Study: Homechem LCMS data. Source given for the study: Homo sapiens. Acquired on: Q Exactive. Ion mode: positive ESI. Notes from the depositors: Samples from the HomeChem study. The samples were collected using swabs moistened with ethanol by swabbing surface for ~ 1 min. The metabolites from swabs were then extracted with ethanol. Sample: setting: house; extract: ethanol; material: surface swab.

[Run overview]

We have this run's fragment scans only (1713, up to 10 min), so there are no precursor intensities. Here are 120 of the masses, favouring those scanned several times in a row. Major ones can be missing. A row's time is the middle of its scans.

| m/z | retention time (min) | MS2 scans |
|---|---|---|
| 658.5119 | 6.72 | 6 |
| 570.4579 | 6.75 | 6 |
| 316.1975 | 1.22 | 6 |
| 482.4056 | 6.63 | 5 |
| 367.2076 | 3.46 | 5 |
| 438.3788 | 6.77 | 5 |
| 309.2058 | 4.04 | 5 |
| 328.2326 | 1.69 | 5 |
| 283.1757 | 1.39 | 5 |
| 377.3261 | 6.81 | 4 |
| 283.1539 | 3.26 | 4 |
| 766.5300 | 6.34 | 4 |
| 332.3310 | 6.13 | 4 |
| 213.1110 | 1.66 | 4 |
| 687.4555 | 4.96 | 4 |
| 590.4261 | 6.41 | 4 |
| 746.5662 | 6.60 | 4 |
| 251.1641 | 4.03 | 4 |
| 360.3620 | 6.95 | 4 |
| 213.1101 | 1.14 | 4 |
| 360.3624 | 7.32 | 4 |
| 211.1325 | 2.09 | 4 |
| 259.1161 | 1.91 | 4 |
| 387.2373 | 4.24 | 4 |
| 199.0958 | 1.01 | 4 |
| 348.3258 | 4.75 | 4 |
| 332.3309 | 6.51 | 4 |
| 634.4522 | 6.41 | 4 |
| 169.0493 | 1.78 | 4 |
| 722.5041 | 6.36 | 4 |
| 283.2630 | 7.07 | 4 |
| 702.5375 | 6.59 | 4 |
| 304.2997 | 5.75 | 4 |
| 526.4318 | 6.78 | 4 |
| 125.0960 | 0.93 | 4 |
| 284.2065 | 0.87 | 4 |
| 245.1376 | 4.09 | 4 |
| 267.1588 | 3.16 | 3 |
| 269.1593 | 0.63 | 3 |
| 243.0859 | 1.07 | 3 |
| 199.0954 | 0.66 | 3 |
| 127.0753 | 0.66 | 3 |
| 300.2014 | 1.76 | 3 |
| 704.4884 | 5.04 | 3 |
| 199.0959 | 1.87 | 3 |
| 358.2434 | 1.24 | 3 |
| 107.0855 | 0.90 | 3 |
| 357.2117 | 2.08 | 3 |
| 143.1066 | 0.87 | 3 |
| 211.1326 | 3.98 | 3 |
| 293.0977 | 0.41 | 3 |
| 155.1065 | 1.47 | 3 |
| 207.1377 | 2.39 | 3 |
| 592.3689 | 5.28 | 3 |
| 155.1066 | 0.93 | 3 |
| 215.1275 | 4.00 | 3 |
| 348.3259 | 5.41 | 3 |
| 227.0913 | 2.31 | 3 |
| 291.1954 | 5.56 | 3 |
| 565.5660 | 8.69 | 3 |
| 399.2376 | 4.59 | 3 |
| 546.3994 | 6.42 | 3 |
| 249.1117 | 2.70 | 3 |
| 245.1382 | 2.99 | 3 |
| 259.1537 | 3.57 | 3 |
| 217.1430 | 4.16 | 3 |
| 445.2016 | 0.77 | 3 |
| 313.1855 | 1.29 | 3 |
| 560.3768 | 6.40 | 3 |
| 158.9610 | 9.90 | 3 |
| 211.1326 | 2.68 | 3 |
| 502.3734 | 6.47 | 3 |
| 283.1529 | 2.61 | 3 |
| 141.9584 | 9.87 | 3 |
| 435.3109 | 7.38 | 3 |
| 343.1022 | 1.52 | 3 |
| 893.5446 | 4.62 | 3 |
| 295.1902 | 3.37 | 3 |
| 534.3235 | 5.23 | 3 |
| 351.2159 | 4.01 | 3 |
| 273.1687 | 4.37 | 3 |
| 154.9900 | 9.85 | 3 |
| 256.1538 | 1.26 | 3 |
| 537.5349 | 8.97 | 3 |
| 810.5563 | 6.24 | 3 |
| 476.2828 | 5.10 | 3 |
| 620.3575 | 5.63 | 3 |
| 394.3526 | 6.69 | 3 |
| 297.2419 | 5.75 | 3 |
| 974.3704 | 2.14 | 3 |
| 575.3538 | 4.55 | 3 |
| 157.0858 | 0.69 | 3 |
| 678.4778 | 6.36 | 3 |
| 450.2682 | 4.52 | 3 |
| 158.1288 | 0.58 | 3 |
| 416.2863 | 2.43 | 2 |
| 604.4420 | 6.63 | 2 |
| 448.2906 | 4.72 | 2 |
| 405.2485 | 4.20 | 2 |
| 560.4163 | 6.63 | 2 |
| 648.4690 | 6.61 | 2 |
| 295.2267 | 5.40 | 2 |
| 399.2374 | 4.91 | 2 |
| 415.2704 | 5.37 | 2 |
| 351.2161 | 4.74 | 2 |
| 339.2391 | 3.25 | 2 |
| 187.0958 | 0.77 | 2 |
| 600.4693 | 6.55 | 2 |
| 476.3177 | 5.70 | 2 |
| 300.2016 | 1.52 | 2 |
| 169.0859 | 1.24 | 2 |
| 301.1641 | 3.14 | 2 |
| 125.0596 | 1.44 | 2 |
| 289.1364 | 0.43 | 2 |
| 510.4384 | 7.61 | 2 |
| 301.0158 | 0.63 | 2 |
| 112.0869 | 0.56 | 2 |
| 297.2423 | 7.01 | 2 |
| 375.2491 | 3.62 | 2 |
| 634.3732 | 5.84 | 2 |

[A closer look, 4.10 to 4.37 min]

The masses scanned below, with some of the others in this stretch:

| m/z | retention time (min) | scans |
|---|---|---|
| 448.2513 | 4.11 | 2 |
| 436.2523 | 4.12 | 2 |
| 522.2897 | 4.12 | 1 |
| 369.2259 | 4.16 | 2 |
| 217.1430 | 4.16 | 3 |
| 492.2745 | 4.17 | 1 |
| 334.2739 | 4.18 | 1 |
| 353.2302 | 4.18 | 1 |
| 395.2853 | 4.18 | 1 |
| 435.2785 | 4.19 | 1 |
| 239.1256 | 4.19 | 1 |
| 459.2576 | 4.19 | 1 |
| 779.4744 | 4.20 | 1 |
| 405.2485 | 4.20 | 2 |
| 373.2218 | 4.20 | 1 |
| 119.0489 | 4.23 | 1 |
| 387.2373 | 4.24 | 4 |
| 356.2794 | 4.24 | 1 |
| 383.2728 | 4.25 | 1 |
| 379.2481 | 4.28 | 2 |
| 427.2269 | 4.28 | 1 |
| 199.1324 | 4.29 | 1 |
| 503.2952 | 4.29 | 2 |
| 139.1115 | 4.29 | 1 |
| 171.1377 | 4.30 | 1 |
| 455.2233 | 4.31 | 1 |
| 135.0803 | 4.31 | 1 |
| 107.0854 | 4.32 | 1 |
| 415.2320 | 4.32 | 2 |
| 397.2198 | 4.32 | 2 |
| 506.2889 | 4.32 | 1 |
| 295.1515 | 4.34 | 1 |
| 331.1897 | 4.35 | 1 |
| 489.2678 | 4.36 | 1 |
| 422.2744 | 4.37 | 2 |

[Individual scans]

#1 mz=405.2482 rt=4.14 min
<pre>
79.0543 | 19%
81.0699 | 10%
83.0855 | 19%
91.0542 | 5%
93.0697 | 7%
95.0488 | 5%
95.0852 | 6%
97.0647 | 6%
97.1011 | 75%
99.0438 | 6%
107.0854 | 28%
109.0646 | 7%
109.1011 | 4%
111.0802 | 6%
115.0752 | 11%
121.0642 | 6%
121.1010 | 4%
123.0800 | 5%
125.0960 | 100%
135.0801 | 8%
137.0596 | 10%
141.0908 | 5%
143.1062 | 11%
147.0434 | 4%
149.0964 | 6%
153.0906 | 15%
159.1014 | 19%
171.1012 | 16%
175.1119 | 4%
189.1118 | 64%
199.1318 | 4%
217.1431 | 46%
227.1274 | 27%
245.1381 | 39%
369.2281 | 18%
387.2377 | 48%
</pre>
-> Tentative composition C20H37O8+.
Fragment ions: 387.2377 C20H35O7+ (loss of H2O) | 369.2281 C20H33O6+ (loss of 2 H2O) | 245.1381 C12H21O5+ | 227.1274 C12H19O4+ | 217.1431 C11H21O4+ | 199.1318 C11H19O3+ | 189.1118 C9H17O4+ | 171.1012 C9H15O3+ | 159.1014 C8H15O3+ | 153.0906 C9H13O2+ | 149.0964 C10H13O+ | 147.0434 C9H7O2+ | 143.1062 C8H15O2+ | 141.0908 C8H13O2+ | 137.0596 C8H9O2+ | 123.0800 C8H11O+ | 121.0642 C8H9O+ | 115.0752 C6H11O2+ | 111.0802 C7H11O+ | 109.1011 C8H13+ | 109.0646 C7H9O+ | 107.0854 C8H11+ | 99.0438 C5H7O2+ | 97.1011 C7H13+ | 97.0647 C6H9O+ | 95.0852 C7H11+ | 95.0488 C6H7O+ | 93.0697 C7H9+ | 91.0542 C7H7+ | 83.0855 C6H11+ | 81.0699 C6H9+ | 79.0543 C6H7+

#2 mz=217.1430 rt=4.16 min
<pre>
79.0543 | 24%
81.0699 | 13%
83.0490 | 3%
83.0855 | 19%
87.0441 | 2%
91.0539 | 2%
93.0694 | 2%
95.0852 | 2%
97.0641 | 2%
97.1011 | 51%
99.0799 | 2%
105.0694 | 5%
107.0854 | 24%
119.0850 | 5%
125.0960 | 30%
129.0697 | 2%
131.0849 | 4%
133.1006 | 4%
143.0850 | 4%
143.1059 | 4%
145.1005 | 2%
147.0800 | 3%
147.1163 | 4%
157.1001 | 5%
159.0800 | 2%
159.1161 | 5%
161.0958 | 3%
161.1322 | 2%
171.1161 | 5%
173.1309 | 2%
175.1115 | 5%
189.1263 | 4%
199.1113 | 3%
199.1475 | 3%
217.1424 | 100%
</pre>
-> Tentatively the lipid MG 8:0;O (C11H22O5, [M+H-H2O]+).
Fragment ions: 217.1424 C11H21O4+ precursor | 147.0800 C10H11O+ | 145.1005 C11H13+ | 143.1059 C8H15O2+ (loss of C3H6O2) | 133.1006 C10H13+ | 131.0849 C10H11+ | 119.0850 C9H11+ | 107.0854 C8H11+ | 105.0694 C8H9+ | 97.1011 C7H13+ | 95.0852 C7H11+ | 91.0539 C7H7+ | 83.0855 C6H11+ | 83.0490 C5H7O+ | 81.0699 C6H9+ | 79.0543 C6H7+

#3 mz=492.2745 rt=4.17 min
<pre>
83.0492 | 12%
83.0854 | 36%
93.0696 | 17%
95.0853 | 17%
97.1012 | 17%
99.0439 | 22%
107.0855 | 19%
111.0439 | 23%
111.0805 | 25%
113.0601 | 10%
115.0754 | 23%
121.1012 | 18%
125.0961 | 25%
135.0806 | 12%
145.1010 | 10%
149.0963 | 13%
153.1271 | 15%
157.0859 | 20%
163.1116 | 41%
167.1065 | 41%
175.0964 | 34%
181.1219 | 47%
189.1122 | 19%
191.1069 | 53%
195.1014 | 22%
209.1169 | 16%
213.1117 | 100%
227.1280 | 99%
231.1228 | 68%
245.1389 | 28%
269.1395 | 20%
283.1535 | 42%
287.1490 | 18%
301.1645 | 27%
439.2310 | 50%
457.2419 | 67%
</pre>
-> Tentative formulas, best first: C30H38NO5+, score 0.53. If C30H38NO5+: peaks explained: 283.1535 C15H23O5+, 245.1389 C12H21O5+, 231.1228 C11H19O5+, 227.1280 C12H19O4+, 213.1117 C11H17O4+, 209.1169 C12H17O3+, 195.1014 C11H15O3+, 191.1069 C12H15O2+, 189.1122 C9H17O4+, 181.1219 C11H17O2+, 175.0964 C8H15O4+, 167.1065 C10H15O2+, 163.1116 C11H15O+, 157.0859 C8H13O3+, 153.1271 C10H17O+, 149.0963 C10H13O+, 145.1010 C11H13+, 121.1012 C9H13+, 115.0754 C6H11O2+, 113.0601 C6H9O2+, 111.0805 C7H11O+, 111.0439 C6H7O2+, 107.0855 C8H11+, 99.0439 C5H7O2+, 97.1012 C7H13+, 95.0853 C7H11+, 93.0696 C7H9+, 83.0854 C6H11+, 83.0492 C5H7O+. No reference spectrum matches.

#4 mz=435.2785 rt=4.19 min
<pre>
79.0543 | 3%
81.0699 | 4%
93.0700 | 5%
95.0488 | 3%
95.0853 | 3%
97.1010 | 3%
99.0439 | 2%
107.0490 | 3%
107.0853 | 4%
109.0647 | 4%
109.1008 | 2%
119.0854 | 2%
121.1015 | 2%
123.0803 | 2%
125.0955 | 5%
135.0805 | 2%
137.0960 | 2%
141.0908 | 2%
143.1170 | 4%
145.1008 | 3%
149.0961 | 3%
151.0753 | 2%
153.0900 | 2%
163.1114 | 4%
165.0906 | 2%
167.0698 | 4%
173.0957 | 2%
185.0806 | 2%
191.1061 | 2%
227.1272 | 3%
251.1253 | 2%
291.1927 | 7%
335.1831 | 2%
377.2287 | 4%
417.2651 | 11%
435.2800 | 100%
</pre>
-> Fragments with one fitting formula: 163.1114 C11H15O+, 149.0961 C10H13O+, 145.1008 C11H13+, 141.0908 C8H13O2+, 137.0960 C9H13O+, 123.0803 C8H11O+, 121.1015 C9H13+, 119.0854 C9H11+, 109.1008 C8H13+, 109.0647 C7H9O+, 107.0853 C8H11+, 107.0490 C7H7O+, 99.0439 C5H7O2+, 97.1010 C7H13+, 95.0853 C7H11+, 95.0488 C6H7O+, 93.0700 C7H9+, 81.0699 C6H9+, 79.0543 C6H7+. No confident formula. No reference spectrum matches.

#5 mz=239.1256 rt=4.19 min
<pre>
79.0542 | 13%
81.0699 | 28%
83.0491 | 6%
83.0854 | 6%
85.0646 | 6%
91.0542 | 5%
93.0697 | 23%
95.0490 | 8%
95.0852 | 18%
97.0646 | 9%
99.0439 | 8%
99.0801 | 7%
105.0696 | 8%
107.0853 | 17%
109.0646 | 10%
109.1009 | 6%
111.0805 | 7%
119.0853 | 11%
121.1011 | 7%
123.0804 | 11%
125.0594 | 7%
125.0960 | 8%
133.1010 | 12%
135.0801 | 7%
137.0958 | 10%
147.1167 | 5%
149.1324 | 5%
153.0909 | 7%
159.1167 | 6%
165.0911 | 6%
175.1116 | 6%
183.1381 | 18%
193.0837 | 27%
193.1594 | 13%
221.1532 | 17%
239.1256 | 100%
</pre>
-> Tentative composition C11H20NaO4+. This ion alone may not settle the call.
Fragment ions: 239.1256 C11H20NaO4+ precursor | 193.0837 C9H14NaO3+ (loss of C2H6O) | 165.0911 C10H13O2+ | 153.0909 C9H13O2+ | 147.1167 C11H15+ | 137.0958 C9H13O+ | 133.1010 C10H13+ | 125.0594 C7H9O2+ | 123.0804 C8H11O+ | 121.1011 C9H13+ | 119.0853 C9H11+ | 111.0805 C7H11O+ | 109.1009 C8H13+ | 109.0646 C7H9O+ | 107.0853 C8H11+ | 105.0696 C8H9+ | 99.0801 C6H11O+ | 99.0439 C5H7O2+ | 97.0646 C6H9O+ | 95.0852 C7H11+ | 95.0490 C6H7O+ | 93.0697 C7H9+ | 91.0542 C7H7+ | 85.0646 C5H9O+ | 83.0854 C6H11+ | 83.0491 C5H7O+ | 81.0699 C6H9+ | 79.0542 C6H7+

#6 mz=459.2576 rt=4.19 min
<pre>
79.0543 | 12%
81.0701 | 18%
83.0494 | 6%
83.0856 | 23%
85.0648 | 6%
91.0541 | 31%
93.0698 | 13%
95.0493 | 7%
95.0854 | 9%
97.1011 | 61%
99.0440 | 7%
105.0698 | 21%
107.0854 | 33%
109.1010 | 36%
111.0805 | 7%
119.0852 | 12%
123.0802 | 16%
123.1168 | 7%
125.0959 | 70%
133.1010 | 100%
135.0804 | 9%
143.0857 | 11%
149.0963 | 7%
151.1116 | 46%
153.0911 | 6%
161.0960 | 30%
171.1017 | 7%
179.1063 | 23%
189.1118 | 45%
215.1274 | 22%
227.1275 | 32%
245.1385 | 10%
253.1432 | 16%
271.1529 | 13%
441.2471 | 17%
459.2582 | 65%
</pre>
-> Tentative composition C23H39O9+.
Fragment ions: 459.2582 C23H39O9+ precursor | 441.2471 C23H37O8+ (loss of H2O) | 271.1529 C14H23O5+ | 253.1432 C14H21O4+ | 245.1385 C12H21O5+ | 227.1275 C12H19O4+ | 215.1274 C11H19O4+ | 189.1118 C9H17O4+ | 179.1063 C11H15O2+ | 171.1017 C9H15O3+ | 161.0960 C11H13O+ | 153.0911 C9H13O2+ | 151.1116 C10H15O+ | 149.0963 C10H13O+ | 143.0857 C11H11+ | 133.1010 C10H13+ | 123.1168 C9H15+ | 123.0802 C8H11O+ | 119.0852 C9H11+ | 111.0805 C7H11O+ | 109.1010 C8H13+ | 107.0854 C8H11+ | 105.0698 C8H9+ | 99.0440 C5H7O2+ | 97.1011 C7H13+ | 95.0854 C7H11+ | 95.0493 C6H7O+ | 93.0698 C7H9+ | 91.0541 C7H7+ | 85.0648 C5H9O+ | 83.0856 C6H11+ | 83.0494 C5H7O+ | 81.0701 C6H9+ | 79.0543 C6H7+

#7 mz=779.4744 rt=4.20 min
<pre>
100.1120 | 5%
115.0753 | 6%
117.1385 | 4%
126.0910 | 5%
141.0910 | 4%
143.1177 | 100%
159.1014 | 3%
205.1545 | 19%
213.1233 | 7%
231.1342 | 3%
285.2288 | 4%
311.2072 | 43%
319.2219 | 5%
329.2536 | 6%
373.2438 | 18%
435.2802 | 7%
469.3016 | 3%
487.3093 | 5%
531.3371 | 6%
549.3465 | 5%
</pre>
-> Fragments with one fitting formula: 143.1177 C7H15N2O+, 126.0910 C7H12NO+, 115.0753 C6H11O2+. No confident formula. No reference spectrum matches.

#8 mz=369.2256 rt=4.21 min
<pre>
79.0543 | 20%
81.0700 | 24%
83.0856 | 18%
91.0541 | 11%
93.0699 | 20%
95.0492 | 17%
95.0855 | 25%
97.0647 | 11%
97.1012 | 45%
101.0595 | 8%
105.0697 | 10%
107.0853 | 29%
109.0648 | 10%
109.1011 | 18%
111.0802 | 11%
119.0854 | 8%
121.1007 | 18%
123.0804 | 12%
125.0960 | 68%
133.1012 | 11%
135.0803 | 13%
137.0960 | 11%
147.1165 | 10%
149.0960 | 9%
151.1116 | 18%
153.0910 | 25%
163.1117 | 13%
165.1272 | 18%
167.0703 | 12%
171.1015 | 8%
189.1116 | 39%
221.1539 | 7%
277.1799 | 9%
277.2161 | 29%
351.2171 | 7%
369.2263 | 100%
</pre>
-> C20H33O6+; most likely C20H32O6 as [M+H]+. No structure assigned.
Fragment ions: 369.2263 C20H33O6+ precursor | 351.2171 C20H31O5+ (loss of H2O) | 277.2161 C18H29O2+ (loss of C2H4O4) | 277.1799 C17H25O3+ (loss of C3H8O3) | 221.1539 C14H21O2+ | 189.1116 C9H17O4+ | 171.1015 C9H15O3+ | 167.0703 C9H11O3+ | 165.1272 C11H17O+ | 163.1117 C11H15O+ | 153.0910 C9H13O2+ | 151.1116 C10H15O+ | 149.0960 C10H13O+ | 147.1165 C11H15+ | 137.0960 C9H13O+ | 133.1012 C10H13+ | 123.0804 C8H11O+ | 121.1007 C9H13+ | 119.0854 C9H11+ | 111.0802 C7H11O+ | 109.1011 C8H13+ | 109.0648 C7H9O+ | 107.0853 C8H11+ | 105.0697 C8H9+ | 101.0595 C5H9O2+ | 97.1012 C7H13+ | 97.0647 C6H9O+ | 95.0855 C7H11+ | 95.0492 C6H7O+ | 93.0699 C7H9+ | 91.0541 C7H7+ | 83.0856 C6H11+ | 81.0700 C6H9+ | 79.0543 C6H7+

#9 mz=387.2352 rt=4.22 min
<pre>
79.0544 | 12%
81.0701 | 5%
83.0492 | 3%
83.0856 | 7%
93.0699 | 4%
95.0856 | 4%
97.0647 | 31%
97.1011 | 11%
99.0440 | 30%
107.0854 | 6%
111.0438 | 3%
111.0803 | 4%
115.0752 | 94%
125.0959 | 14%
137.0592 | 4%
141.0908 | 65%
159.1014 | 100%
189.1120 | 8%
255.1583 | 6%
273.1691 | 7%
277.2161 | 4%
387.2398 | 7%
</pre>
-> Tentative composition C20H35O7+.
Fragment ions: 387.2398 C20H35O7+ precursor | 273.1691 C14H25O5+ | 255.1583 C14H23O4+ | 189.1120 C9H17O4+ | 159.1014 C8H15O3+ | 141.0908 C8H13O2+ | 137.0592 C8H9O2+ | 115.0752 C6H11O2+ | 107.0854 C8H11+ | 99.0440 C5H7O2+ | 97.1011 C7H13+ | 97.0647 C6H9O+ | 95.0856 C7H11+ | 83.0856 C6H11+ | 81.0701 C6H9+ | 79.0544 C6H7+

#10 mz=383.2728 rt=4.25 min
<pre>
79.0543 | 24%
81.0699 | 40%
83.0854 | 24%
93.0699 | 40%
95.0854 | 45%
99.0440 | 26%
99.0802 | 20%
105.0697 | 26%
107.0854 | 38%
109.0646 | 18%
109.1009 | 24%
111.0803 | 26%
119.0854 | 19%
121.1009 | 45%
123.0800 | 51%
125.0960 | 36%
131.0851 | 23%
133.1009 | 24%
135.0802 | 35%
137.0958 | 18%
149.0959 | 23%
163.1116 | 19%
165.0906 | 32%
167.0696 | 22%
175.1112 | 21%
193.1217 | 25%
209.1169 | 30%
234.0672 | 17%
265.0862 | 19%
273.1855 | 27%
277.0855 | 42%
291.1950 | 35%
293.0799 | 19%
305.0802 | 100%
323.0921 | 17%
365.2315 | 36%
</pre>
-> Fragments with one fitting formula: 163.1116 C11H15O+, 149.0959 C10H13O+, 137.0958 C9H13O+, 133.1009 C10H13+, 131.0851 C10H11+, 121.1009 C9H13+, 119.0854 C9H11+, 111.0803 C7H11O+, 109.1009 C8H13+, 109.0646 C7H9O+, 107.0854 C8H11+, 105.0697 C8H9+, 99.0802 C6H11O+, 99.0440 C5H7O2+, 95.0854 C7H11+, 93.0699 C7H9+, 83.0854 C6H11+, 81.0699 C6H9+, 79.0543 C6H7+. No confident formula. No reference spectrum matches.

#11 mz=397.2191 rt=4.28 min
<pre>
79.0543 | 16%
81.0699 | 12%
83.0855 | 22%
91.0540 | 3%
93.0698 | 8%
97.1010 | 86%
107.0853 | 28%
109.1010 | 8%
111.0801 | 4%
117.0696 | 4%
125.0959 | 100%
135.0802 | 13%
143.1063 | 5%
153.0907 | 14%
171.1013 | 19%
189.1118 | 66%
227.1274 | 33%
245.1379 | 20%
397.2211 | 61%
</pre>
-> Tentative composition C19H34NaO7+. This ion alone may not settle the call.
Fragment ions: 397.2211 C19H34NaO7+ precursor | 245.1379 C12H21O5+ | 227.1274 C12H19O4+ | 189.1118 C9H17O4+ | 171.1013 C9H15O3+ | 153.0907 C9H13O2+ | 143.1063 C8H15O2+ | 117.0696 C9H9+ | 109.1010 C8H13+ | 107.0853 C8H11+ | 97.1010 C7H13+ | 93.0698 C7H9+ | 83.0855 C6H11+ | 81.0699 C6H9+ | 79.0543 C6H7+

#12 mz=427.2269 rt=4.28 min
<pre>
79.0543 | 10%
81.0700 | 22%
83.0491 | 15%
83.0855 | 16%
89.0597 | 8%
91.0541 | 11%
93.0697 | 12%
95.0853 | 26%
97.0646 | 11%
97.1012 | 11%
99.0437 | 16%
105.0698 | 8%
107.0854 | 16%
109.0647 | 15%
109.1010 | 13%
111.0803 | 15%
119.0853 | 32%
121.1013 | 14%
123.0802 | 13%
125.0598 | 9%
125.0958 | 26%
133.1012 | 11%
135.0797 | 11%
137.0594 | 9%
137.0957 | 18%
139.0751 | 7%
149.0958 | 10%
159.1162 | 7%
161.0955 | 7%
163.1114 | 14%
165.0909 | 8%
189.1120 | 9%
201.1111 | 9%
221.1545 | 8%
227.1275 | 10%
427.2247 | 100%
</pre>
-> Tentative formulas, best first: C29H31O3+, score 0.69; C17H35N2O10+, score 0.10. If C29H31O3+: peaks explained: 165.0909 C10H13O2+, 163.1114 C11H15O+, 161.0955 C11H13O+, 159.1162 C12H15+, 149.0958 C10H13O+, 139.0751 C8H11O2+, 137.0957 C9H13O+, 137.0594 C8H9O2+, 133.1012 C10H13+, 125.0598 C7H9O2+, 123.0802 C8H11O+, 121.1013 C9H13+, 119.0853 C9H11+, 111.0803 C7H11O+, 109.1010 C8H13+, 109.0647 C7H9O+, 107.0854 C8H11+, 105.0698 C8H9+, 99.0437 C5H7O2+, 97.1012 C7H13+, 97.0646 C6H9O+, 95.0853 C7H11+, 93.0697 C7H9+, 91.0541 C7H7+, 83.0855 C6H11+, 83.0491 C5H7O+, 81.0700 C6H9+, 79.0543 C6H7+. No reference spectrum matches.

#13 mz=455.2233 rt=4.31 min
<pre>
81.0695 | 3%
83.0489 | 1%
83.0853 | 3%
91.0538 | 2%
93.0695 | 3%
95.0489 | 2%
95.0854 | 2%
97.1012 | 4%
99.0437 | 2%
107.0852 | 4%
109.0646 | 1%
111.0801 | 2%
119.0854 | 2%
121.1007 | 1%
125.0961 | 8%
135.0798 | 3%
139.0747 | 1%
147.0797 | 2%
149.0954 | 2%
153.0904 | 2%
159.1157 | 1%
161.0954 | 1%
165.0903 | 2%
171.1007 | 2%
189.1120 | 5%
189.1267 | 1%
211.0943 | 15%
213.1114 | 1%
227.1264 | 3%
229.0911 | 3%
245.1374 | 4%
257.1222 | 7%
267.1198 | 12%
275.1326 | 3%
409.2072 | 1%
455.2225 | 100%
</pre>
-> Tentative composition C21H36NaO9+.
Fragment ions: 455.2225 C21H36NaO9+ precursor | 267.1198 C12H20NaO5+ | 257.1222 C9H21O8+ | 245.1374 C12H21O5+ | 229.0911 C7H17O8+ | 213.1114 C11H17O4+ | 211.0943 C9H16NaO4+ | 189.1267 C13H17O+ | 189.1120 C9H17O4+ | 171.1007 C9H15O3+ | 165.0903 C10H13O2+ | 161.0954 C11H13O+ | 159.1157 C12H15+ | 153.0904 C9H13O2+ | 149.0954 C10H13O+ | 147.0797 C10H11O+ | 139.0747 C8H11O2+ | 121.1007 C9H13+ | 119.0854 C9H11+ | 111.0801 C7H11O+ | 109.0646 C7H9O+ | 107.0852 C8H11+ | 99.0437 C5H7O2+ | 97.1012 C7H13+ | 95.0854 C7H11+ | 95.0489 C6H7O+ | 93.0695 C7H9+ | 91.0538 C7H7+ | 83.0853 C6H11+ | 83.0489 C5H7O+ | 81.0695 C6H9+

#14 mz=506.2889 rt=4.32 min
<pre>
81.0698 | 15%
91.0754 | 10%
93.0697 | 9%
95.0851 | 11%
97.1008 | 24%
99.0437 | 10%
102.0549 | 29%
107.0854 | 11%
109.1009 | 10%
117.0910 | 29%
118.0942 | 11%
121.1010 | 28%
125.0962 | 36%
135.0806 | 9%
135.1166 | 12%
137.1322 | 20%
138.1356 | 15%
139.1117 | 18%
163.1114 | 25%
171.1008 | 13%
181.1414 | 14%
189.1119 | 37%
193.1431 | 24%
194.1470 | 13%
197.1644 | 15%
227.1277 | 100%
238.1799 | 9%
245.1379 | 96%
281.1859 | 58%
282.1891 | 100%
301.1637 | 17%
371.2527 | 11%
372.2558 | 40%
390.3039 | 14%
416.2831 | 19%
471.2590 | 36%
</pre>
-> Fragments with one fitting formula: 163.1114 C11H15O+, 139.1117 C9H15O+, 137.1322 C10H17+, 135.1166 C10H15+, 121.1010 C9H13+, 117.0910 C6H13O2+, 109.1009 C8H13+, 107.0854 C8H11+, 102.0549 C4H8NO2+, 99.0437 C5H7O2+, 97.1008 C7H13+, 95.0851 C7H11+, 93.0697 C7H9+, 91.0754 C4H11O2+, 81.0698 C6H9+. No confident formula. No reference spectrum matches.

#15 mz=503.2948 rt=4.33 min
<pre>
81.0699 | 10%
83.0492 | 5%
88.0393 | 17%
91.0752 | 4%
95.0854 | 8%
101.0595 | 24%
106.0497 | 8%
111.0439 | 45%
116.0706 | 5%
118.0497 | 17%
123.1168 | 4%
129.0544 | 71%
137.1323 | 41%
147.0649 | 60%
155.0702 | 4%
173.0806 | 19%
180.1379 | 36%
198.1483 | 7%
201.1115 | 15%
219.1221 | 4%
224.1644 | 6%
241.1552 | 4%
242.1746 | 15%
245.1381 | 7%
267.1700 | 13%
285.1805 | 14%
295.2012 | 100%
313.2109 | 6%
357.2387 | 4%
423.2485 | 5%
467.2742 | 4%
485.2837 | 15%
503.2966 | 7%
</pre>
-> C24H43N2O9+; most likely C24H42N2O9 as [M+H]+. No structure assigned.
Fragment ions: 503.2966 C24H43N2O9+ precursor | 485.2837 C24H41N2O8+ (loss of H2O) | 423.2485 C22H35N2O6+ | 313.2109 C16H29N2O4+ | 295.2012 C16H27N2O3+ | 285.1805 C14H25N2O4+ | 267.1700 C14H23N2O3+ | 245.1381 C12H21O5+ | 242.1746 C13H24NO3+ | 241.1552 C12H21N2O3+ | 224.1644 C13H22NO2+ | 201.1115 C10H17O4+ | 198.1483 C11H20NO2+ | 180.1379 C11H18NO+ | 173.0806 C8H13O4+ | 155.0702 C8H11O3+ | 147.0649 C6H11O4+ | 137.1323 C10H17+ | 129.0544 C6H9O3+ | 118.0497 C4H8NO3+ | 116.0706 C5H10NO2+ | 111.0439 C6H7O2+ | 106.0497 C3H8NO3+ | 101.0595 C5H9O2+ | 95.0854 C7H11+ | 91.0752 C4H11O2+ | 88.0393 C3H6NO2+ | 83.0492 C5H7O+ | 81.0699 C6H9+

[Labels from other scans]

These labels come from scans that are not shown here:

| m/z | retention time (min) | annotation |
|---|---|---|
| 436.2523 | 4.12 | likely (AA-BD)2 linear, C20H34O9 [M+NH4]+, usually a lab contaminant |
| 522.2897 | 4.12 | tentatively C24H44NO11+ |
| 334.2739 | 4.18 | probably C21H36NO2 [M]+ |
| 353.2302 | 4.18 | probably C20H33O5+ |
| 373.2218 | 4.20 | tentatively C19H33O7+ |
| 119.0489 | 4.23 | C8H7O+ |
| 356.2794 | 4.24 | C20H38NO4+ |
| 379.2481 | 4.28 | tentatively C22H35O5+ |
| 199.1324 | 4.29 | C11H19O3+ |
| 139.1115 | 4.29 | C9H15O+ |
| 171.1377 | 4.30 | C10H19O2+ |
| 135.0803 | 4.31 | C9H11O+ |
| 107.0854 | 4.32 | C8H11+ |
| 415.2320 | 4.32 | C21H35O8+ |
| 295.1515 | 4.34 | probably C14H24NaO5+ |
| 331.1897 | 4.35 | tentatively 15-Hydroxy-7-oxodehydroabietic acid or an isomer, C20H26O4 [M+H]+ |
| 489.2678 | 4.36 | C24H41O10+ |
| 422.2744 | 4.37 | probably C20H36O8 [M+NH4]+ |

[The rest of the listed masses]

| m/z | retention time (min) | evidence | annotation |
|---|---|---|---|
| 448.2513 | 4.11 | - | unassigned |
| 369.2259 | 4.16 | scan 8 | probably C20H32O6 [M+H]+ |
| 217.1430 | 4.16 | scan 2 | tentatively MG 8:0;O, C11H22O5 [M+H-H2O]+ |
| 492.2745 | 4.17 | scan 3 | unassigned |
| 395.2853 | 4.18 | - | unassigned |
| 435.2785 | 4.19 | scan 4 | unassigned |
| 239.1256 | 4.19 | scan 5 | tentatively C11H20NaO4+ |
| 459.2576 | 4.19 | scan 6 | tentatively C23H39O9+ |
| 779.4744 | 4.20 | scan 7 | unassigned |
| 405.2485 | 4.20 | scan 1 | tentatively C20H37O8+ |
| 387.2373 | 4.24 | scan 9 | tentatively C20H35O7+ |
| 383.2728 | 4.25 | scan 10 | unassigned |
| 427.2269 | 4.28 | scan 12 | unassigned |
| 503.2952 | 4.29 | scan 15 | probably C24H42N2O9 [M+H]+ |
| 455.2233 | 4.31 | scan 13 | tentatively C21H36NaO9+ |
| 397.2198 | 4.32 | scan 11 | tentatively C19H34NaO7+ |
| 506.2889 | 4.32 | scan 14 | unassigned |